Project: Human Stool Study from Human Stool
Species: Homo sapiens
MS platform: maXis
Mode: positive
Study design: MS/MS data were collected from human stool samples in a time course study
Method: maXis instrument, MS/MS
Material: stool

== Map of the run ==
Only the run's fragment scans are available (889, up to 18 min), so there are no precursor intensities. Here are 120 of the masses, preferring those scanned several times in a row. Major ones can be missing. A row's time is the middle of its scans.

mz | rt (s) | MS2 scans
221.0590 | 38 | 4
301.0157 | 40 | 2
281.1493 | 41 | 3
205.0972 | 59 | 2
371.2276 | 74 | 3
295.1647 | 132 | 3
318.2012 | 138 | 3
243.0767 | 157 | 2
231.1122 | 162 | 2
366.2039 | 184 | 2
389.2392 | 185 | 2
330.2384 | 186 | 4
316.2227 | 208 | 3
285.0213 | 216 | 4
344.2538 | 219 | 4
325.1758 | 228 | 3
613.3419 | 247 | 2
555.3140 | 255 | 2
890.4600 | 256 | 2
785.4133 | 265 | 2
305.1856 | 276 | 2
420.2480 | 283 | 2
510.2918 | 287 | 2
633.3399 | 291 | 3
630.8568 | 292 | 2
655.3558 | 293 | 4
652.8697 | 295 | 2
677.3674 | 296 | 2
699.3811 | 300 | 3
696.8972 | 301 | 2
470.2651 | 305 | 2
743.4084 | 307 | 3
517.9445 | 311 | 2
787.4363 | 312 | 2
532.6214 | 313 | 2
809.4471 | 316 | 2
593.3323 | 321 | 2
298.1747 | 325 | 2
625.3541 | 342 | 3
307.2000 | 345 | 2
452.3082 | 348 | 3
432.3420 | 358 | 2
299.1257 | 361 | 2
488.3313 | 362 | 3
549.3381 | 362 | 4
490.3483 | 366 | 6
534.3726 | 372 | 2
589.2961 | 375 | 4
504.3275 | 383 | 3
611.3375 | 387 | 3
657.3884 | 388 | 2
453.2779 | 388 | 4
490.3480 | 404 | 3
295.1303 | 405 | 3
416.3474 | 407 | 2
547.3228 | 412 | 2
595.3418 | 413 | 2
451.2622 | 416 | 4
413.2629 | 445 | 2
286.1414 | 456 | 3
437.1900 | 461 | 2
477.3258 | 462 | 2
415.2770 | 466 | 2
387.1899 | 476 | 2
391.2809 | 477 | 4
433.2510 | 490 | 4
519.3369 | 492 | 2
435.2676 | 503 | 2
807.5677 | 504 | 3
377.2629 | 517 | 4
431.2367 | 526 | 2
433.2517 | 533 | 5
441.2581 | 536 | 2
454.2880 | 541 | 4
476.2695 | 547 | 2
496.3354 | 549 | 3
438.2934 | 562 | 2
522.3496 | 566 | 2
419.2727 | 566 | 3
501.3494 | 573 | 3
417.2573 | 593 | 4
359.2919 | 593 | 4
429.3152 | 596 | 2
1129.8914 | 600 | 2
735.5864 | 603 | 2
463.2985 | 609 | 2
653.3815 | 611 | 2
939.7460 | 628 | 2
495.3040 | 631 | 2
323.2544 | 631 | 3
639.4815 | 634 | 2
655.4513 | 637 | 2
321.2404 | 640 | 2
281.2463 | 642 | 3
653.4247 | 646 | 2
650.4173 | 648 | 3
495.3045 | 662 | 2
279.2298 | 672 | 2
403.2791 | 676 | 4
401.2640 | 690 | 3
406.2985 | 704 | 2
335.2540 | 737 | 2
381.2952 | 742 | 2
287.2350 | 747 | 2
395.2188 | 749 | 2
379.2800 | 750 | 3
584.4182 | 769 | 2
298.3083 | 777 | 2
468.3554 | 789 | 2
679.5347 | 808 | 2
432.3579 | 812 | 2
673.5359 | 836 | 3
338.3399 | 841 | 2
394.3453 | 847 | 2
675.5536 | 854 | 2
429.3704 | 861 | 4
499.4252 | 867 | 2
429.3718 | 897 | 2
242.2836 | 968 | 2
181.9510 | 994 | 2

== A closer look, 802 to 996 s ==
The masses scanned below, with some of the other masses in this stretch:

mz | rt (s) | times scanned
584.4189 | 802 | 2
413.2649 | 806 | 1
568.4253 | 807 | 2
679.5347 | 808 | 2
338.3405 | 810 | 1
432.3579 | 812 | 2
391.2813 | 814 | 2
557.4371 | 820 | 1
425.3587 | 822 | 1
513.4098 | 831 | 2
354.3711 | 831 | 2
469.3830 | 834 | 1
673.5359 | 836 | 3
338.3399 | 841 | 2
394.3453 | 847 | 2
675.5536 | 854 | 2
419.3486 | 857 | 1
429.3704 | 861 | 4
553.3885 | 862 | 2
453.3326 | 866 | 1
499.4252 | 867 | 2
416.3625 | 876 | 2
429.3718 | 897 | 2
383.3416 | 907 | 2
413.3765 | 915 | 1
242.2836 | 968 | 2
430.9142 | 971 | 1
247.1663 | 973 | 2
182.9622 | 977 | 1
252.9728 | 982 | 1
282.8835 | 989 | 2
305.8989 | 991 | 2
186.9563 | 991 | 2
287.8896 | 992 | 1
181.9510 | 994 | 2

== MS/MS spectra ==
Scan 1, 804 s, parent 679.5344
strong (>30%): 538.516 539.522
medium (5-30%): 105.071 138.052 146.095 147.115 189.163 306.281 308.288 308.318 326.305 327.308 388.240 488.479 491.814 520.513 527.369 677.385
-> Tentatively the lipid PE-Cer 34:0;O3 (C36H75N2O7P, [M+H]+). A better scan would help confirm this.
Annotated peaks:
  m/z 538.516 C34H68NO3+
  m/z 488.479 C33H62NO+
  m/z 388.240 C16H39NO7P+
  m/z 326.305 C20H40NO2+
  m/z 306.281 C20H36NO+
  m/z 189.163 C14H21+
  m/z 147.115 C11H15+
  m/z 146.095 C10H12N+
  m/z 105.071 C8H9+

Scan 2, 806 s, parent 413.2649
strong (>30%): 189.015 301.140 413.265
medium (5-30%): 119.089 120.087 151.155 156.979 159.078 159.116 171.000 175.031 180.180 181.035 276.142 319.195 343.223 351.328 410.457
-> Tentatively Diisooctyl phthalate, CC(C)CCCCCOC(=O)c1ccccc1C(=O)OCCCCCC(C)C or a related isomer (C24H38O4, [M+Na]+). Class: Benzene and substituted derivatives.
Annotated peaks:
  m/z 413.265 C24H38NaO4+ precursor
  m/z 301.140 C16H22NaO4+
  m/z 189.015 C8H6NaO4+
  m/z 159.116 C12H15+

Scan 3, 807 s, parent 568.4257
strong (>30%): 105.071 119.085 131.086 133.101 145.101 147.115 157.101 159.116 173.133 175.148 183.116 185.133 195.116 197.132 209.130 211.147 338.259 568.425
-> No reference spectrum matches. Formula: undetermined.

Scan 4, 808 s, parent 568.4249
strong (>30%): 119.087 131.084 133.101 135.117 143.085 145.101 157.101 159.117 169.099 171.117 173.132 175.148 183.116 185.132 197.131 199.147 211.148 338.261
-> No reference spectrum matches. Formula candidates: C32H58NO7+ 0.13. Fragments with one fitting formula: 135.117 C10H15+.

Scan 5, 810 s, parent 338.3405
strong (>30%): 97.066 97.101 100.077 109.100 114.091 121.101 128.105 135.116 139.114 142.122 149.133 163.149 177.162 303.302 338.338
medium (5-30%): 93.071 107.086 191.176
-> C22H44NO+; most likely C22H43NO as [M+H]+. No structure assigned. Class: Fatty Acyls.
Annotated peaks:
  m/z 338.338 C22H44NO+ precursor
  m/z 303.302 C22H39+ (loss of H2O + NH3)
  m/z 177.162 C13H21+
  m/z 163.149 C12H19+
  m/z 149.133 C11H17+
  m/z 142.122 C8H16NO+
  m/z 135.116 C10H15+
  m/z 128.105 C7H14NO+
  m/z 121.101 C9H13+
  m/z 114.091 C6H12NO+
  m/z 109.100 C8H13+
  m/z 107.086 C8H11+
  m/z 97.101 C7H13+
  m/z 97.066 C6H9O+
  m/z 93.071 C7H9+

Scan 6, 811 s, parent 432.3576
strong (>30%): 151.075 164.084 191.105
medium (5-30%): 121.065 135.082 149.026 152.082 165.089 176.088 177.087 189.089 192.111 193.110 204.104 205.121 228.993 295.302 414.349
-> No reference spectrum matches. Formula candidates: C26H46N3O2+ 0.66. Top candidate: [M+H]+ of C26H45N3O2. Under C26H46N3O2+: peaks explained: 414.349 C26H44N3O+, 205.121 C13H17O2+, 191.105 C12H15O2+, 189.089 C12H13O2+, 152.082 C7H10N3O+, 151.075 C9H11O2+, 121.065 C8H9O+.

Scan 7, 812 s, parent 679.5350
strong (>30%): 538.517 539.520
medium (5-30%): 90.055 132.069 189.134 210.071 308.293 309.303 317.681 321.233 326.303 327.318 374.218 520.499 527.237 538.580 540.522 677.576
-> Tentatively the lipid PE-Cer 34:0;O3 (C36H75N2O7P, [M+H]+). A better scan would help confirm this.
Annotated peaks:
  m/z 538.517 C34H68NO3+
  m/z 326.303 C20H40NO2+
  m/z 308.293 C20H38NO+
  m/z 90.055 C3H8NO2+

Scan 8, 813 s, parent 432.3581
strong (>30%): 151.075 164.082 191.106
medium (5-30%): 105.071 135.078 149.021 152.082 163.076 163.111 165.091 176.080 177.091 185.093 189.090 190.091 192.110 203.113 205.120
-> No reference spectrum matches. Formula candidates: C26H46N3O2+ 0.20.

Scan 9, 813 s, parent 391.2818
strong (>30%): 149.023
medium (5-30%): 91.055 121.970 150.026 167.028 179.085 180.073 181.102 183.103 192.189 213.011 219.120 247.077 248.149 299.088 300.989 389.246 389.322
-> Tentative composition C24H39O4+. Class: Benzene and substituted derivatives.
Annotated peaks:
  m/z 183.103 C10H15O3+
  m/z 181.102 C14H13+
  m/z 179.085 C14H11+
  m/z 149.023 C8H5O3+
  m/z 91.055 C7H7+

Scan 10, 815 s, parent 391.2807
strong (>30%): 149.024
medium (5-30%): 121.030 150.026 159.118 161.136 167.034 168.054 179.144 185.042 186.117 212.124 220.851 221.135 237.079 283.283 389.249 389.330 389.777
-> Tentatively Dioctyl Phthalate, CCCCCCCCOC(=O)c1ccccc1C(=O)OCCCCCCCC or a related isomer (C24H38O4, [M+H]+). Class: Benzene and substituted derivatives.
Annotated peaks:
  m/z 179.144 C12H19O+
  m/z 167.034 C8H7O4+
  m/z 149.024 C8H5O3+

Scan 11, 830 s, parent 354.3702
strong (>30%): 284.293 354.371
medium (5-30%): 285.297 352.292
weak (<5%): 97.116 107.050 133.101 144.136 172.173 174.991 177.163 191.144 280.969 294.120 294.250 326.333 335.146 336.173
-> Tentative composition C23H48NO+.
Annotated peaks:
  m/z 354.371 C23H48NO+ precursor
  m/z 284.293 C18H38NO+ (loss of C5H10)
  m/z 177.163 C13H21+
Candidates for C23H47NO [M+H]+, with the chance of each:
  amylamine-C18:0, CCCCCCCCCCCCCCCCCC(=O)NCCCCC: 8%
  N-(3-methylbutyl)octadecanamide, CCCCCCCCCCCCCCCCCC(=O)NCCC(C)C: 4%
  other: 88%

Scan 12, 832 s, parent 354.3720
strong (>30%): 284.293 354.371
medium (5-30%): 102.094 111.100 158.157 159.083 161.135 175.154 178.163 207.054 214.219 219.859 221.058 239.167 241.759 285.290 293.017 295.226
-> C23H48NO+; most likely C23H47NO as [M+H]+. No structure assigned.

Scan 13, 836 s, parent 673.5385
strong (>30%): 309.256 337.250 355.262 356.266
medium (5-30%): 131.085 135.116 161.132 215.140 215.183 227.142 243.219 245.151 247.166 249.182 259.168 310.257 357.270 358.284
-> [M+H]+ of C42H72O6; probably CCCCCCCCC=CCCCCCCCC(=O)OC1CCC2(C)C(C1)CC(O)C1C2CC(O)C2(C)C(C(C)CCC(=O)O)CCC12 or a near isomer. Class: Steroids and steroid derivatives.
Annotated peaks:
  m/z 355.262 C24H35O2+
  m/z 337.250 C24H33O+
  m/z 309.256 C23H33+
  m/z 259.168 C17H23O2+
  m/z 249.182 C16H25O2+
  m/z 247.166 C16H23O2+
  m/z 245.151 C16H21O2+
  m/z 227.142 C16H19O+
  m/z 215.140 C15H19O+
  m/z 161.132 C12H17+
  m/z 135.116 C10H15+
  m/z 131.085 C10H11+
Candidates for C42H72O6 [M+H]+, with the chance of each:
  CCCCCCCCC=CCCCCCCCC(=O)OC1CCC2(C)C(C1)CC(O)C1C2CC(O)C2(C)C(C(C)CCC(=O)O)CCC12: 32%
  other: 68%

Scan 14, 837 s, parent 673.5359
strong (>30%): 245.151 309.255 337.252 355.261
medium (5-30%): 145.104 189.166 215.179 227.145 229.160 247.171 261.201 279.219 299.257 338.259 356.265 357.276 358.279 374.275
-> Tentatively CCCCCCCCC=CCCCCCCCC(=O)OC1CCC2(C)C(C1)CC(O)C1C2CC(O)C2(C)C(C(C)CCC(=O)O)CCC12 or a related isomer (C42H72O6, [M+H]+). Class: Steroids and steroid derivatives.
Annotated peaks:
  m/z 357.276 C24H37O2+
  m/z 355.261 C24H35O2+
  m/z 337.252 C24H33O+
  m/z 309.255 C23H33+
  m/z 299.257 C18H35O3+
  m/z 279.219 C14H31O5+
  m/z 247.171 C16H23O2+
  m/z 245.151 C16H21O2+
  m/z 229.160 C16H21O+
  m/z 215.179 C16H23+
Candidates for C42H72O6 [M+H]+, with the chance of each:
  CCCCCCCCC=CCCCCCCCC(=O)OC1CCC2(C)C(C1)CC(O)C1C2CC(O)C2(C)C(C(C)CCC(=O)O)CCC12: 16%
  other: 84%

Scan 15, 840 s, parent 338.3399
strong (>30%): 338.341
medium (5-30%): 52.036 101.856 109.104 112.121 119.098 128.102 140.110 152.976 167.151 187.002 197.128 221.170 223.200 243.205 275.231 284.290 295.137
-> Tentative composition C22H44NO+. A better scan would help confirm this.

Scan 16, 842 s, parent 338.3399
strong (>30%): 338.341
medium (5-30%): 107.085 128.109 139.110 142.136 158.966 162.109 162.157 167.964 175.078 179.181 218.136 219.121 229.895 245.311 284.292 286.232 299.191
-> Tentative composition C22H44NO+. A better scan would help confirm this.

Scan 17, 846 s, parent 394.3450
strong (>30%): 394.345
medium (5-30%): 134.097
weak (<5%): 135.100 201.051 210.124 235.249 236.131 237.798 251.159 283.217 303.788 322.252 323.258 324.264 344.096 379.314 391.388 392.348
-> [M+H]+ of C28H43N; best candidate, uncertain: DODPA, CC(C)(C)CC(C)(C)c1ccc(Nc2ccc(C(C)(C)CC(C)(C)C)cc2)cc1. A better scan would help confirm this.
Annotated peaks:
  m/z 394.345 C28H44N+ precursor
  m/z 322.252 C23H32N+ (loss of C5H12)
  m/z 134.097 C9H12N+
Candidates for C28H43N [M+H]+, with the chance of each:
  DODPA, CC(C)(C)CC(C)(C)c1ccc(Nc2ccc(C(C)(C)CC(C)(C)C)cc2)cc1: 59%
  CCC(C)CC(C)(C)c1ccc(Nc2ccc(C(C)(C)CC(C)(C)C)cc2)cc1: 4%
  other: 37%

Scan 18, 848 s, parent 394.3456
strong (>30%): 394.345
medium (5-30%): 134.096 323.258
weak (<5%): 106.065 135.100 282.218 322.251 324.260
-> Likely DODPA, CC(C)(C)CC(C)(C)c1ccc(Nc2ccc(C(C)(C)CC(C)(C)C)cc2)cc1 (C28H43N, [M+H]+). Class: Benzene and substituted derivatives.
Annotated peaks:
  m/z 394.345 C28H44N+ precursor
  m/z 322.251 C23H32N+ (*C(C)(C)c1ccc(Nc2ccc(C(C)(C)CC(C)(C)C)cc2)cc1)
  m/z 134.096 C9H12N+
Candidates for C28H43N [M+H]+, with the chance of each:
  DODPA, CC(C)(C)CC(C)(C)c1ccc(Nc2ccc(C(C)(C)CC(C)(C)C)cc2)cc1: 71%
  CCCCCC(C)(C)c1ccc(Nc2ccc(C(C)(C)CCCCC)cc2)cc1: 12%
  CCC(C)(C)C(C)(C)c1ccc(Nc2ccc(C(C)(C)C(C)(C)CC)cc2)cc1: 4%
  other: 13%

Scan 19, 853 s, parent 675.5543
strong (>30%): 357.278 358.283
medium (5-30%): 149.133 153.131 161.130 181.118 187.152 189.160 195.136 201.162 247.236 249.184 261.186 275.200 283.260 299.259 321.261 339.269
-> Tentative composition C42H75O6+.
Annotated peaks:
  m/z 357.278 C24H37O2+
  m/z 339.269 C24H35O+
  m/z 321.261 C17H37O5+
  m/z 299.259 C18H35O3+
  m/z 283.260 C18H35O2+
  m/z 275.200 C18H27O2+
  m/z 261.186 C17H25O2+
  m/z 249.184 C16H25O2+
  m/z 201.162 C15H21+
  m/z 195.136 C12H19O2+
  m/z 161.130 C12H17+
  m/z 149.133 C11H17+

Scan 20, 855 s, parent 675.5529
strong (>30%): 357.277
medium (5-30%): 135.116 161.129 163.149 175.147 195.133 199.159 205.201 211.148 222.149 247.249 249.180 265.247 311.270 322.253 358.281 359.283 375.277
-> Tentative composition C42H75O6+. A better scan would help confirm this.

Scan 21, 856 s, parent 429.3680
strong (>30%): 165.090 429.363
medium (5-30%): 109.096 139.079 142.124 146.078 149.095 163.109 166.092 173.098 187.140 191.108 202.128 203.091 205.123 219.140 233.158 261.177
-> The ion is C29H49O2+. A better scan would help confirm this.

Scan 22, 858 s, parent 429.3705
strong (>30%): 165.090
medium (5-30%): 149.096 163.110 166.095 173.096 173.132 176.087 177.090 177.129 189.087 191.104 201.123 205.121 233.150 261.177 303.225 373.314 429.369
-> Tentative composition C29H49O2+.
Annotated peaks:
  m/z 429.369 C29H49O2+ precursor
  m/z 233.150 C15H21O2+
  m/z 205.121 C13H17O2+
  m/z 191.104 C12H15O2+
  m/z 177.090 C11H13O2+
  m/z 173.132 C13H17+
  m/z 173.096 C12H13O+
  m/z 165.090 C10H13O2+
  m/z 163.110 C11H15O+
  m/z 149.096 C10H13O+

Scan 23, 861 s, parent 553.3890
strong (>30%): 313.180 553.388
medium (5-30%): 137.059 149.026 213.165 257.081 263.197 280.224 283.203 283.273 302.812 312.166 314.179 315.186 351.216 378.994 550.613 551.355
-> Tentatively vitamin e succinate, Cc1c(C)c2c(c(C)c1OC(=O)CCC(=O)O)CCC(C)(CCCC(C)CCCC(C)CCCC(C)C)O2 or a related isomer (C33H54O5, [M+Na]+). A better scan would help confirm this.
Annotated peaks:
  m/z 553.388 C33H54NaO5+ precursor
  m/z 313.180 C20H25O3+
  m/z 213.165 C16H21+
  m/z 137.059 C8H9O2+

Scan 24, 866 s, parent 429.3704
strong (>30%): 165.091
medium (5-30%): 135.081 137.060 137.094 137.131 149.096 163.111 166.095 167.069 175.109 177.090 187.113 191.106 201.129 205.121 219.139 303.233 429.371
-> Tentative composition C29H49O2+.
Annotated peaks:
  m/z 429.371 C29H49O2+ precursor
  m/z 303.233 C20H31O2+
  m/z 219.139 C14H19O2+
  m/z 205.121 C13H17O2+
  m/z 201.129 C14H17O+
  m/z 191.106 C12H15O2+
  m/z 187.113 C13H15O+
  m/z 177.090 C11H13O2+
  m/z 175.109 C12H15O+
  m/z 165.091 C10H13O2+
  m/z 163.111 C11H15O+
  m/z 149.096 C10H13O+
  m/z 137.131 C10H17+
  m/z 137.094 C9H13O+
  m/z 137.060 C8H9O2+
  m/z 135.081 C9H11O+

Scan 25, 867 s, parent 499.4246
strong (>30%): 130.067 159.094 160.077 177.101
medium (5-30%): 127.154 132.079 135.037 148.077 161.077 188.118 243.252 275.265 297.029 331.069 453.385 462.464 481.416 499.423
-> The ion is C32H55N2O2+.

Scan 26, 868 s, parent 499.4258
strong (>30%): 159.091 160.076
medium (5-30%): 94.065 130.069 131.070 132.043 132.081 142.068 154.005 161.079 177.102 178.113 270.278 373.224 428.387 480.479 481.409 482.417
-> [M+H]+ of C32H54N2O2; probably N-behenoyl-5-hydroxytryptamide, CCCCCCCCCCCCCCCCCCCCCC(=O)NCCc1c[nH]c2ccc(O)cc12 or a near isomer. Class: Indoles and derivatives.
Annotated peaks:
  m/z 481.409 C32H53N2O+ (loss of H2O)
  m/z 428.387 C29H50NO+ (loss of C3H5NO)
  m/z 270.278 C17H36NO+
  m/z 177.102 C10H13N2O+
  m/z 160.076 C10H10NO+
  m/z 159.091 C10H11N2+
  m/z 132.081 C9H10N+
  m/z 132.043 C8H6NO+
  m/z 94.065 C6H8N+
Candidates for C32H54N2O2 [M+H]+, with the chance of each:
  N-behenoyl-5-hydroxytryptamide, CCCCCCCCCCCCCCCCCCCCCC(=O)NCCc1c[nH]c2ccc(O)cc12: 47%
  other: 53%

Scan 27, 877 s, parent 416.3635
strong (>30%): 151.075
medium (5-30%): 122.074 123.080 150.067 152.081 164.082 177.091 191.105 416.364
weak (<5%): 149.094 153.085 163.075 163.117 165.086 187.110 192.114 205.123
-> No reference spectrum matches. Formula candidates: C26H46N3O+ 0.18.

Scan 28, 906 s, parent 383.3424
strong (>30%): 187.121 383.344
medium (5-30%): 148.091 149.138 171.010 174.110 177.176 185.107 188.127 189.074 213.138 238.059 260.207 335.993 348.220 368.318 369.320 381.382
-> Tentative composition C26H43N2+.
Annotated peaks:
  m/z 383.344 C26H43N2+ precursor
  m/z 213.138 C14H17N2+
  m/z 187.121 C12H15N2+
  m/z 185.107 C12H13N2+

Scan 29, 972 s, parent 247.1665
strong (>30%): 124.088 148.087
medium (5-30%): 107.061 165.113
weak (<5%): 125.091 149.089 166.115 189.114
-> Tentative composition C12H19N6+.
Annotated peaks:
  m/z 189.114 C10H13N4+ (loss of C2H6N2)
  m/z 165.113 C8H13N4+ (loss of C4H6N2)
  m/z 148.087 C8H10N3+ (loss of C4H9N3)
  m/z 124.088 C6H10N3+
  m/z 107.061 C6H7N2+

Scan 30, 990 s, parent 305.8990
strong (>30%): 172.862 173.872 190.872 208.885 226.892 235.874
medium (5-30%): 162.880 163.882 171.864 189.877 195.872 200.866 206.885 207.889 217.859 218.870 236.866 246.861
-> Reads as inorganic or metal-containing ion.

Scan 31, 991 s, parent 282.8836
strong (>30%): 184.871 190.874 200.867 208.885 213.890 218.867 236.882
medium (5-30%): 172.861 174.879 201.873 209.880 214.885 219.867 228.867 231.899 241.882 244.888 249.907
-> Reads as inorganic or metal-containing ion. A better scan would help confirm this.

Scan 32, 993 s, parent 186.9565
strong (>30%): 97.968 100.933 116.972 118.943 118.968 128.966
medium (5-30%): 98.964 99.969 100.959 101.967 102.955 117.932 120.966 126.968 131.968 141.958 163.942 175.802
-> Reads as inorganic or metal-containing ion. A better scan would help confirm this.

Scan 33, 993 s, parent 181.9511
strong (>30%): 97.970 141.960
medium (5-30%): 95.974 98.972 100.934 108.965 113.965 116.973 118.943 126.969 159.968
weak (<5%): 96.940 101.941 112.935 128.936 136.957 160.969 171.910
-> Reads as inorganic or metal-containing ion.

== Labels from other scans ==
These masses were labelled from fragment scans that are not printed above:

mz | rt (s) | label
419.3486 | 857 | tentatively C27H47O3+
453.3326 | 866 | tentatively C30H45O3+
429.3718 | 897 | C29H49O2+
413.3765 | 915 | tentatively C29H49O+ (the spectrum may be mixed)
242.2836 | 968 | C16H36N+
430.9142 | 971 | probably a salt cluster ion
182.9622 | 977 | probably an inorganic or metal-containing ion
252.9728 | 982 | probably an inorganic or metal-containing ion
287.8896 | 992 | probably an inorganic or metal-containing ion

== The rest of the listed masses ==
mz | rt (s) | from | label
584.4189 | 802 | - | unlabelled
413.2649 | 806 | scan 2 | tentatively Diisooctyl phthalate or an isomer, C24H38O4 [M+Na]+, usually a lab contaminant
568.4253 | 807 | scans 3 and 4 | unlabelled
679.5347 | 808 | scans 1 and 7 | tentatively PE-Cer 34:0;O3, C36H75N2O7P [M+H]+
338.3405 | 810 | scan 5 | probably C22H43NO [M+H]+
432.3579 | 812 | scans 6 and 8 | unlabelled
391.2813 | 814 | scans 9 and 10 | tentatively Dioctyl Phthalate or an isomer, C24H38O4 [M+H]+, usually a lab contaminant
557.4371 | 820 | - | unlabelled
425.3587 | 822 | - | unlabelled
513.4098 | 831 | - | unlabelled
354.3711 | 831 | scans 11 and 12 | probably C23H47NO [M+H]+
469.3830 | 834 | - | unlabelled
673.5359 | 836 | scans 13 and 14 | likely CCCCCCCCC=CCCCCCCCC(=O)OC1CCC2(C)C(C1)CC(O)C1C2CC(O)C2(C)C(C(C)CCC(=O)O)CCC12 or an isomer, C42H72O6 [M+H]+
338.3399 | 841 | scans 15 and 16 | tentatively C22H44NO+
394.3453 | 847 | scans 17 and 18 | likely DODPA, C28H43N [M+H]+, usually a lab contaminant
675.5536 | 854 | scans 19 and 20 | tentatively C42H75O6+
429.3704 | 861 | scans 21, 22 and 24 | probably C29H49O2+
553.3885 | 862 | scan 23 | tentatively vitamin e succinate or an isomer, C33H54O5 [M+Na]+
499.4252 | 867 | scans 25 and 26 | likely N-behenoyl-5-hydroxytryptamide or an isomer, C32H54N2O2 [M+H]+
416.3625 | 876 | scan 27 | unlabelled
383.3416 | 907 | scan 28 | tentatively C26H43N2+
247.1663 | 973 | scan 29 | tentatively C12H19N6+
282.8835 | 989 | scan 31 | probably an inorganic or metal-containing ion
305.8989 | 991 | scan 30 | probably an inorganic or metal-containing ion
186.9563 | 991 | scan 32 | probably an inorganic or metal-containing ion
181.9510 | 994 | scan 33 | probably an inorganic or metal-containing ion